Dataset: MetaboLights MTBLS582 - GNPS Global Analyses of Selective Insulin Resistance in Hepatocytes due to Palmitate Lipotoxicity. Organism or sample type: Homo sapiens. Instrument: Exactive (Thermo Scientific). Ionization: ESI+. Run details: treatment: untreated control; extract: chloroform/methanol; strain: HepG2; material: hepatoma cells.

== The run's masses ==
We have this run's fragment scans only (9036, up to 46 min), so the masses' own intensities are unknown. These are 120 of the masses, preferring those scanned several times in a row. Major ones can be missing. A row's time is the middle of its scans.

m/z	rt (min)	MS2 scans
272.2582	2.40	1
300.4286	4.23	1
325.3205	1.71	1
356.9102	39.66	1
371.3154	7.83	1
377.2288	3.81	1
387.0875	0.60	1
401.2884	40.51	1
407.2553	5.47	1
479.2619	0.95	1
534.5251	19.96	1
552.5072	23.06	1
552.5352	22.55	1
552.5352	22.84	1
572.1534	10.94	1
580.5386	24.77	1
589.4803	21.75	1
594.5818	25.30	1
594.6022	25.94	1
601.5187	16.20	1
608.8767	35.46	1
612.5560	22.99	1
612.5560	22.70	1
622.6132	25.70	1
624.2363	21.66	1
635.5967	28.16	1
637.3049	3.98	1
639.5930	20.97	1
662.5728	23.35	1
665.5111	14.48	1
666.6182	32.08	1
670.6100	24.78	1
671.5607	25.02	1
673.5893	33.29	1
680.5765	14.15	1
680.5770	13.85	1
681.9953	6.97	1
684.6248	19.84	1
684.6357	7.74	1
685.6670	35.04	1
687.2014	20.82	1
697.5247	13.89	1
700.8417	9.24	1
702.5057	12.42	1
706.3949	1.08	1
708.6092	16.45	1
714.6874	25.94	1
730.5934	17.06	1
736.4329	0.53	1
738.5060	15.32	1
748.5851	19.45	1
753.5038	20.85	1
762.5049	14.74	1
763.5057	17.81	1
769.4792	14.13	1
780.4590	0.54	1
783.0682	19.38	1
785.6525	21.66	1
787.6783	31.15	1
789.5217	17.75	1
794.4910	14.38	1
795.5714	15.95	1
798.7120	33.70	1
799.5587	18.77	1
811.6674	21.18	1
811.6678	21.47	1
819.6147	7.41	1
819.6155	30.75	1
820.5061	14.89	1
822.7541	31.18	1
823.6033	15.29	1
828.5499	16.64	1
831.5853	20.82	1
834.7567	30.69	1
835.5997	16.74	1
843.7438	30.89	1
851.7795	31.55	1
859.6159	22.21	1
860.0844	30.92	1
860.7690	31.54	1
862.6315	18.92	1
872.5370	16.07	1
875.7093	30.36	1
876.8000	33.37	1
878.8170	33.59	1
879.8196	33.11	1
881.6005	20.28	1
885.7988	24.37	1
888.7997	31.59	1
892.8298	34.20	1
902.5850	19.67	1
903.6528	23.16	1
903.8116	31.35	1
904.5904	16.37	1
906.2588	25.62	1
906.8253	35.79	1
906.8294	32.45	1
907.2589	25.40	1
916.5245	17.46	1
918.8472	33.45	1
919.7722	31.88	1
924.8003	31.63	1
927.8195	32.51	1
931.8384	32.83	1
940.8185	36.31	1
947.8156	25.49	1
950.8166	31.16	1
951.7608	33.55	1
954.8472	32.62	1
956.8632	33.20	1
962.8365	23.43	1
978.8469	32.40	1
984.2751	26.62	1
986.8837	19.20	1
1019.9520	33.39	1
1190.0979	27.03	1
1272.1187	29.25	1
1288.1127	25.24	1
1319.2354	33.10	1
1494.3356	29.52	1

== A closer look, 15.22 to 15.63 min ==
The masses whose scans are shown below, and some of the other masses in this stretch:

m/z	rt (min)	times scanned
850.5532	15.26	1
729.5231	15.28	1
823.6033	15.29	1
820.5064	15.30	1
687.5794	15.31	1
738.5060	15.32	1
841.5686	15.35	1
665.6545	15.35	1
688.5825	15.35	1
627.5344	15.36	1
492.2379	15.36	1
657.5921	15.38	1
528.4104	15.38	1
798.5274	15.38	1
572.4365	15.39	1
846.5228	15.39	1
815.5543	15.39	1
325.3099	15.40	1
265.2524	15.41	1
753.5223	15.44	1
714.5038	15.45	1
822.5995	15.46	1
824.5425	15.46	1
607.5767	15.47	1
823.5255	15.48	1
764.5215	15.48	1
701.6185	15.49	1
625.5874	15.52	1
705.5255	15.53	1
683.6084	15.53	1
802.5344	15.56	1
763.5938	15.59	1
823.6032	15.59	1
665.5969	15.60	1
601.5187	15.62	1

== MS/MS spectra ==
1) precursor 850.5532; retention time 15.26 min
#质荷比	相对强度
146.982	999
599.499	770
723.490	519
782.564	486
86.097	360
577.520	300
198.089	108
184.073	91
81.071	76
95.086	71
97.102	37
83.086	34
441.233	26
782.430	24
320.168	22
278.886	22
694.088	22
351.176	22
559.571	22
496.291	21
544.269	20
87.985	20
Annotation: Small ions: 95.086 C7H11+, 86.097 C5H12N+, 81.071 C6H9+. No confident formula. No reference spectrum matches.

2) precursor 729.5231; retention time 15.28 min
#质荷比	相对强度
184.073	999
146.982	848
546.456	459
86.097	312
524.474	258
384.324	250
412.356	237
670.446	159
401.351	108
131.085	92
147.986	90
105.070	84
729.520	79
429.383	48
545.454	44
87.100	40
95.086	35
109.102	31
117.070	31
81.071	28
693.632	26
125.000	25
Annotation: Ion formula probably C38H76NNaO8P+. The selected precursor is its M+1 isotope peak. Confidence 0.81.

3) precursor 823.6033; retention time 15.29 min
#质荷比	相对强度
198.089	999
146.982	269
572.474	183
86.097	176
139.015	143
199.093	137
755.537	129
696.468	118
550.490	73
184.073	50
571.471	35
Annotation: Ion formula probably C47H85NO8P+.

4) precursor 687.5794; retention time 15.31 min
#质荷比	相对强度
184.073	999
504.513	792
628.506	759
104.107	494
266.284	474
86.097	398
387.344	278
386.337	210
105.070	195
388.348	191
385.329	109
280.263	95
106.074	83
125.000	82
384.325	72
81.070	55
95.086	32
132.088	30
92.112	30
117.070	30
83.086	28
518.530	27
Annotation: Probably SM 34:0;O2, C39H81N2O6P, as [M+H-H2O]+.

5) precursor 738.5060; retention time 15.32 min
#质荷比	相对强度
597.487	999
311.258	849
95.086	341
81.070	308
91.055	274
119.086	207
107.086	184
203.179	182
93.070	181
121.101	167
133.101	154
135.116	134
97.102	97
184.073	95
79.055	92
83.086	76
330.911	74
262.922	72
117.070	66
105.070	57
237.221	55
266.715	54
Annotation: The ion is C41H73NO8P+.

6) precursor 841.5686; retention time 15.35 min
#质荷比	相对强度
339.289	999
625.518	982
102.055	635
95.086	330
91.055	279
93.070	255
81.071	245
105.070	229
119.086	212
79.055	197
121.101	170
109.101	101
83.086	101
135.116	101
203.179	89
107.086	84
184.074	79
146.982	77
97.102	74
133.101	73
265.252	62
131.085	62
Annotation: Ion formula probably C45H82N2O10P+. This ion alone may not settle the call. Confidence 0.67.
Peaks:
79.055 C6H7+
81.071 C6H9+
83.086 C6H11+
91.055 C7H7+
93.070 C7H9+
95.086 C7H11+
97.102 C7H13+
102.055 C4H8NO2+
105.070 C8H9+
107.086 C8H11+
109.101 C8H13+
119.086 C9H11+
121.101 C9H13+
131.085 C10H11+
133.101 C10H13+
135.116 C10H15+
184.074 C5H15NO4P+
203.179 C15H23+

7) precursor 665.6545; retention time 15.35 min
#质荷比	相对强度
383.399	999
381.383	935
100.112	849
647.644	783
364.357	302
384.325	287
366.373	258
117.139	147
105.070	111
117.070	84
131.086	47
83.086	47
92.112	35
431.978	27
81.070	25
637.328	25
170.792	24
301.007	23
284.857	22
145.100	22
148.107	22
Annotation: Small ions: 117.139 C6H17N2+, 105.070 C8H9+, 100.112 C6H14N+. No confident formula. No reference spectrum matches.

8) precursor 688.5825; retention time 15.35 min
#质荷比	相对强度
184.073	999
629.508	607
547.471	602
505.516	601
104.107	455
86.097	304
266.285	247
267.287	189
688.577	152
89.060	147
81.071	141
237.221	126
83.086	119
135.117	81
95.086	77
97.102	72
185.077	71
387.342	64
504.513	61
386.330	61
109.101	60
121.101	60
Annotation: Probably SM 34:0;O2, C39H81N2O6P, as [M+H-H2O]+. The selected precursor is its M+1 isotope peak. Confidence 0.77.

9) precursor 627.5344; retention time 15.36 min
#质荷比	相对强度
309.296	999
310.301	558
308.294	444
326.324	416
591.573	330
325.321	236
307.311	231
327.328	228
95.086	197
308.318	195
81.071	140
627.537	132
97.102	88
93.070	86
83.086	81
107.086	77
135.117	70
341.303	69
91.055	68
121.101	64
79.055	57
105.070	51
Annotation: Small ions: 135.117 C10H15+, 121.101 C9H13+, 107.086 C8H11+, 105.070 C8H9+, 97.102 C7H13+, 95.086 C7H11+, 93.070 C7H9+, 91.055 C7H7+, 83.086 C6H11+, 81.071 C6H9+, 79.055 C6H7+. No confident formula. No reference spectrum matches.

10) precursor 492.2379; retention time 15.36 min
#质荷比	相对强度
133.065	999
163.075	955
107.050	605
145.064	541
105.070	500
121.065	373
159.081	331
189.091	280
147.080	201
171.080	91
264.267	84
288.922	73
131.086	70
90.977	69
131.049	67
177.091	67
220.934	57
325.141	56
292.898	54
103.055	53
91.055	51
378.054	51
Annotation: C29H34NO6+; most likely C29H30O6 as [M+NH4]+. No structure assigned. Confidence 0.99. Likely class: Benzene and substituted derivatives.
Possible structures for C29H30O6 [M+NH4]+ (probability):
c1ccc(OCC2CO2)c(Cc2cccc(Cc3ccccc3OCC3CO3)c2OCC2CO2)c1 0.09
CC(c1ccc(OCC2CO2)cc1)(c1ccc(OCC2CO2)cc1)c1ccc(OCC2CO2)cc1 0.06
c1cc(OCC2CO2)ccc1Cc1ccc(Cc2ccc(OCC3CO3)cc2)c(OCC2CO2)c1 0.04
something else 0.81
Peaks:
91.055 C7H7+
103.055 C8H7+
105.070 C8H9+
107.050 C7H7O+
121.065 C8H9O+
131.049 C9H7O+
131.086 C10H11+
133.065 C9H9O+
145.064 C10H9O+
147.080 C10H11O+
159.081 C11H11O+
163.075 C10H11O2+
171.080 C12H11O+
177.091 C11H13O2+
189.091 C12H13O2+

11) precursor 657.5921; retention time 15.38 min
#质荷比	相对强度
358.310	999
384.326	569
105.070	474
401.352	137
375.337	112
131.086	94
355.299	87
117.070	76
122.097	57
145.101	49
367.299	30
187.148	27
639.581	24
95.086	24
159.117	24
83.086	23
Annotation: Ion formula probably C42H77N2O3+.

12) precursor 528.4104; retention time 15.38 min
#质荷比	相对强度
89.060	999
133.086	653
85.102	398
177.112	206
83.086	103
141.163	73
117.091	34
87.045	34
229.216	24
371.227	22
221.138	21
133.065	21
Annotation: Tentatively CCCCCCCCCCOCCOCCOCCOCCOCCOCCOCCOCCO or a related isomer (C26H54O9, [M+NH4]+). Confidence 0.52.
Possible structures for C26H54O9 [M+NH4]+ (probability):
CCCCCCCCCCOCCOCCOCCOCCOCCOCCOCCOCCO 0.47
CC(C)CCCCCCCOCCOCCOCCOCCOCCOCCOCCOCCO 0.08
CCCCCC(CCC)COCCOCCOCCOCCOCCOCCOCCOCCO 0.04
something else 0.41
Peaks:
83.086 C6H11+
85.102 C6H13+
89.060 C4H9O2+
133.086 C6H13O3+
141.163 C10H21+
177.112 C8H17O4+

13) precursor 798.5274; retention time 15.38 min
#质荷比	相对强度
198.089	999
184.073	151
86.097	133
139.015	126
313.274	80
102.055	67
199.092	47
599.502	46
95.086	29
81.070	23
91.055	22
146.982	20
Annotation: Ion formula probably C43H77NO10P+. Confidence 0.65.
Peaks:
86.097 C5H12N+
102.055 C4H8NO2+
139.015 C3H8O4P+
184.073 C5H15NO4P+
198.089 C6H17NO4P+

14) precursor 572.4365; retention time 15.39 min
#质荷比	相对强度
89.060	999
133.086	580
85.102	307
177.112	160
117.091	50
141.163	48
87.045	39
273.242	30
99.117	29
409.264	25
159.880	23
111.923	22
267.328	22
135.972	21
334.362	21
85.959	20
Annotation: Tentatively CCCCCCCCCCOCCOCCOCCOCCOCCOCCOCCOCCOCCO or a related isomer (C28H58O10, [M+NH4]+). Confidence 0.52. Likely class: Organooxygen compounds.
Possible structures for C28H58O10 [M+NH4]+ (probability):
CCCCCCCCCCOCCOCCOCCOCCOCCOCCOCCOCCOCCO 0.32
CC(C)CCCCCCCOCCOCCOCCOCCOCCOCCOCCOCCOCCO 0.04
something else 0.64
Peaks:
85.102 C6H13+
89.060 C4H9O2+
117.091 C6H13O2+
133.086 C6H13O3+
141.163 C10H21+

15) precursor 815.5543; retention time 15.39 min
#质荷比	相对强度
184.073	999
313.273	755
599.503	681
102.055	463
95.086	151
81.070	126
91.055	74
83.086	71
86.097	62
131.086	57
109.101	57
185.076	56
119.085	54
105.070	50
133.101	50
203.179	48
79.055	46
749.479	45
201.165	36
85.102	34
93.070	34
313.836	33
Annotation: Small ions: 131.086 C10H11+, 109.101 C8H13+, 105.070 C8H9+, 102.055 C4H8NO2+, 95.086 C7H11+, 91.055 C7H7+, 86.097 C5H12N+, 83.086 C6H11+, 81.070 C6H9+. No confident formula. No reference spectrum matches.

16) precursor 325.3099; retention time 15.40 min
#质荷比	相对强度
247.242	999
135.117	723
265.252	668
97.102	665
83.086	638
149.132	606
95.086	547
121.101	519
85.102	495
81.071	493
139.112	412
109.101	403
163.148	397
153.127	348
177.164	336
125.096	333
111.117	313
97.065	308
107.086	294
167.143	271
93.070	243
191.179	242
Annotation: The ion is C21H41O2+. Confidence 1.00. Likely class: Fatty Acyls.
Peaks:
81.071 C6H9+
83.086 C6H11+
85.102 C6H13+
93.070 C7H9+
95.086 C7H11+
97.065 C6H9O+
97.102 C7H13+
107.086 C8H11+
109.101 C8H13+
111.117 C8H15+
121.101 C9H13+
125.096 C8H13O+
135.117 C10H15+
139.112 C9H15O+
149.132 C11H17+
153.127 C10H17O+
163.148 C12H19+
167.143 C11H19O+
177.164 C13H21+

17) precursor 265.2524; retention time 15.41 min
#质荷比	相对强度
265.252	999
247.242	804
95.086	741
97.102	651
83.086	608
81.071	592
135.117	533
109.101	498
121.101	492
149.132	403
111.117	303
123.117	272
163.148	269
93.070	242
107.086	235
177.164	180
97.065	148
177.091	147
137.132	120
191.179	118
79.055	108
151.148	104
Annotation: The ion is C18H33O+. Confidence 1.00. Likely class: Fatty Acyls.
Peaks:
79.055 C6H7+
81.071 C6H9+
83.086 C6H11+
93.070 C7H9+
95.086 C7H11+
97.065 C6H9O+
97.102 C7H13+
107.086 C8H11+
109.101 C8H13+
111.117 C8H15+
121.101 C9H13+
123.117 C9H15+
135.117 C10H15+
137.132 C10H17+
149.132 C11H17+
151.148 C11H19+
163.148 C12H19+
177.164 C13H21+ (loss of C5H12O)
265.252 C18H33O+ (precursor)

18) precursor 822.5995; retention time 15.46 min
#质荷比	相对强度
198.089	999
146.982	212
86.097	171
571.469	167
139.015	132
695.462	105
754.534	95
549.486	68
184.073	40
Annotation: Ion formula probably C47H85NO8P+.
Peaks:
86.097 C5H12N+
139.015 C3H8O4P+
198.089 C6H17NO4P+

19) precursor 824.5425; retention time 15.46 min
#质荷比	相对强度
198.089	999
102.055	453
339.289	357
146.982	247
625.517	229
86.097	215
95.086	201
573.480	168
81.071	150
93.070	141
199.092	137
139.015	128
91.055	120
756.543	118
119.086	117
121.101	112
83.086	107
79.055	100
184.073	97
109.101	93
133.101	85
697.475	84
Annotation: C45H79NO10P+; most likely C45H78NO10P as [M+H]+. No structure assigned. Confidence 0.86.
Possible structures for C45H78NO10P [M+H]+ (probability):
CCCCCC=CCC=CCC=CCC=CCCCC(=O)OCC(COP(=O)(O)OCCNCC(=O)O)OC(=O)CCCCCCCC=CCCCCCCCC 0.13
CCCCCC=CCC=CCC=CCC=CCCCC(=O)OC(COC(=O)CCCCCCCC=CCCCCCCCC)COP(=O)(O)OCCNCC(=O)O (in silico) 0.08
something else 0.79
Peaks:
79.055 C6H7+
81.071 C6H9+
83.086 C6H11+
86.097 C5H12N+
91.055 C7H7+
93.070 C7H9+
95.086 C7H11+
102.055 C4H8NO2+
109.101 C8H13+
119.086 C9H11+
121.101 C9H13+
133.101 C10H13+
139.015 C3H8O4P+
198.089 C6H17NO4P+

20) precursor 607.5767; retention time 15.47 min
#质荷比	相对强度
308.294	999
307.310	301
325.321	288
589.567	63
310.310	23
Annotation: C38H75N2O3+; most likely C38H74N2O3 as [M+H]+. No structure assigned.

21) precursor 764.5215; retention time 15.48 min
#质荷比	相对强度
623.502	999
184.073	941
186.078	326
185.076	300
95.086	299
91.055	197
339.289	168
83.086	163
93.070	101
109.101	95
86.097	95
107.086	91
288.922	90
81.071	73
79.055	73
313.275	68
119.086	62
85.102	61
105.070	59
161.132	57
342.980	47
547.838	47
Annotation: The ion is C43H75NO8P+. Confidence 0.99.
Peaks:
79.055 C6H7+
81.071 C6H9+
83.086 C6H11+
85.102 C6H13+
86.097 C5H12N+
91.055 C7H7+
93.070 C7H9+
95.086 C7H11+
105.070 C8H9+
107.086 C8H11+
109.101 C8H13+
119.086 C9H11+
161.132 C12H17+
184.073 C5H15NO4P+
186.078 C8H12NO4+
313.275 C19H37O3+
339.289 C21H39O3+

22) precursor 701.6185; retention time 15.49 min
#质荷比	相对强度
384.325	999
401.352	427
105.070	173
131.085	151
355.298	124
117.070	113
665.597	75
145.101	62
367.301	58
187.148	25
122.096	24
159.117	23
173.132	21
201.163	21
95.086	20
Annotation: Ion formula probably C44H81N2O4+. Confidence 0.67. Likely class: Fatty Acyls.
Possible structures for C44H80N2O4 [M+H]+ (probability):
CCCCCCC(O)CCCCCCCCCCC(=O)NCc1cccc(CNC(=O)CCCCCCCCCCC(O)CCCCCC)c1 0.42
something else 0.58
Peaks:
105.070 C8H9+
117.070 C9H9+
131.085 C10H11+
145.101 C11H13+
367.301 C26H39O+

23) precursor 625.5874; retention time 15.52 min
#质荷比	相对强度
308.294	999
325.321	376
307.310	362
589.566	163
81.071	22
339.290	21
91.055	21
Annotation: The ion is C38H77N2O4+.

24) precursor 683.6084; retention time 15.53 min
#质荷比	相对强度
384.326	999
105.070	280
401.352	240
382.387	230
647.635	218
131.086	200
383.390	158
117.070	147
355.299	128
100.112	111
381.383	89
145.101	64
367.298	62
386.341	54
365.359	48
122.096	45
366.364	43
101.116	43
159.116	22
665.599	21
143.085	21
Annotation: Neutral losses: HCl to 647.635. Small ions: 131.086 C10H11+, 117.070 C9H9+, 105.070 C8H9+, 100.112 C6H14N+. No confident formula. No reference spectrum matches.

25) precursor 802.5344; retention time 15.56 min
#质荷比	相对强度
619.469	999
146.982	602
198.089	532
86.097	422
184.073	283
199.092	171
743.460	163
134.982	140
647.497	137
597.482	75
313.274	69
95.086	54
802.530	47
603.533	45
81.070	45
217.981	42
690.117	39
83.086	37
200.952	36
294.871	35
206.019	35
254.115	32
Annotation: A weak lead: PC 36:5, C44H78NO8P, [M+Na]+. This scan alone may not settle the call. Confidence 0.66.
Peaks:
81.070 C6H9+
86.097 C5H12N+
95.086 C7H11+
134.982 CH5NaO4P+
146.982 C2H5NaO4P+
313.274 C19H37O3+
603.533 C37H72NaO4+
619.469 C32H69NaO7P+
802.530 C44H78NNaO8P+ (precursor)

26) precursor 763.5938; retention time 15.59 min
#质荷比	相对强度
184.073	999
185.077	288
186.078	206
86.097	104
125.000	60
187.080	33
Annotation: Ion formula probably C41H84N2O8P+. Confidence 0.68.
Peaks:
86.097 C5H12N+
125.000 C2H6O4P+
184.073 C5H15NO4P+

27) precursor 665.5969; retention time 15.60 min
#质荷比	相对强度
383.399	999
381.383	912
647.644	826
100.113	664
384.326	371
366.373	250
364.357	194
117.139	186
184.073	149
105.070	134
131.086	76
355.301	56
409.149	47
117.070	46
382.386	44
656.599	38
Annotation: Small ions: 131.086 C10H11+, 117.139 C6H17N2+, 105.070 C8H9+, 100.113 C6H14N+. No confident formula. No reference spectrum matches.

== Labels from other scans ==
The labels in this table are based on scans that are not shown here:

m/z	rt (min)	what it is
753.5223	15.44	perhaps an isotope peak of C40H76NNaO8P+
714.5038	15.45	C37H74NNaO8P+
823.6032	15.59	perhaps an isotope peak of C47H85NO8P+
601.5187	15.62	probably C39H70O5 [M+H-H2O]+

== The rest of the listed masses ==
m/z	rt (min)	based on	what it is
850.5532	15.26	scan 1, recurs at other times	unassigned (perhaps background, or a peak's tail)
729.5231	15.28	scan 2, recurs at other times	perhaps an isotope peak of C38H76NNaO8P+ (perhaps background, or a peak's tail)
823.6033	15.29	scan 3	perhaps an isotope peak of C47H85NO8P+
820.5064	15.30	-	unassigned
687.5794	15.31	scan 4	likely SM 34:0;O2, C39H81N2O6P [M+H-H2O]+
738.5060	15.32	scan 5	probably C41H73NO8P+
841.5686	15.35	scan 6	tentatively C45H82N2O10P+
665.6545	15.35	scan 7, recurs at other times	unassigned (perhaps background, or a peak's tail)
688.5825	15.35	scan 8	perhaps an isotope peak of C39H80N2O5P+
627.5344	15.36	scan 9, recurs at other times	unassigned (perhaps background, or a peak's tail)
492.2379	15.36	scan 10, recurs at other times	probably C29H30O6 [M+NH4]+ (perhaps background, or a peak's tail)
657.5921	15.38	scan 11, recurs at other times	tentatively C42H77N2O3+ (perhaps background, or a peak's tail)
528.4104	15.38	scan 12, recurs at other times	tentatively CCCCCCCCCCOCCOCCOCCOCCOCCOCCOCCOCCO or an isomer, C26H54O9 [M+NH4]+, usually a lab contaminant (perhaps background, or a peak's tail)
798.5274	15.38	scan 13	tentatively C43H77NO10P+
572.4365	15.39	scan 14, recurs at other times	tentatively CCCCCCCCCCOCCOCCOCCOCCOCCOCCOCCOCCOCCO or an isomer, C28H58O10 [M+NH4]+, usually a lab contaminant (perhaps background, or a peak's tail)
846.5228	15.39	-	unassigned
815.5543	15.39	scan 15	unassigned
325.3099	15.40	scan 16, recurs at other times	C21H41O2+ (perhaps background, or a peak's tail)
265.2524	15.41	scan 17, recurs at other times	C18H33O+ (perhaps background, or a peak's tail)
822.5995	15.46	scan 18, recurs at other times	tentatively C47H85NO8P+ (perhaps background, or a peak's tail)
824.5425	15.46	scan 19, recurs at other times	probably C45H78NO10P [M+H]+ (perhaps background, or a peak's tail)
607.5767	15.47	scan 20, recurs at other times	probably C38H74N2O3 [M+H]+ (perhaps background, or a peak's tail)
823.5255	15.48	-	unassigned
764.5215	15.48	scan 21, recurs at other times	C43H75NO8P+ (perhaps background, or a peak's tail)
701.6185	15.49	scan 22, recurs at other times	tentatively C44H81N2O4+ (perhaps background, or a peak's tail)
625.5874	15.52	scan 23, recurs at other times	probably C38H77N2O4+ (perhaps background, or a peak's tail)
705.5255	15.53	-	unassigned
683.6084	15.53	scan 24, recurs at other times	unassigned (perhaps background, or a peak's tail)
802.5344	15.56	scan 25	tentatively PC 36:5, C44H78NO8P [M+Na]+
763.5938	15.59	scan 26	tentatively C41H84N2O8P+
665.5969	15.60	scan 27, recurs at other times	unassigned (perhaps background, or a peak's tail)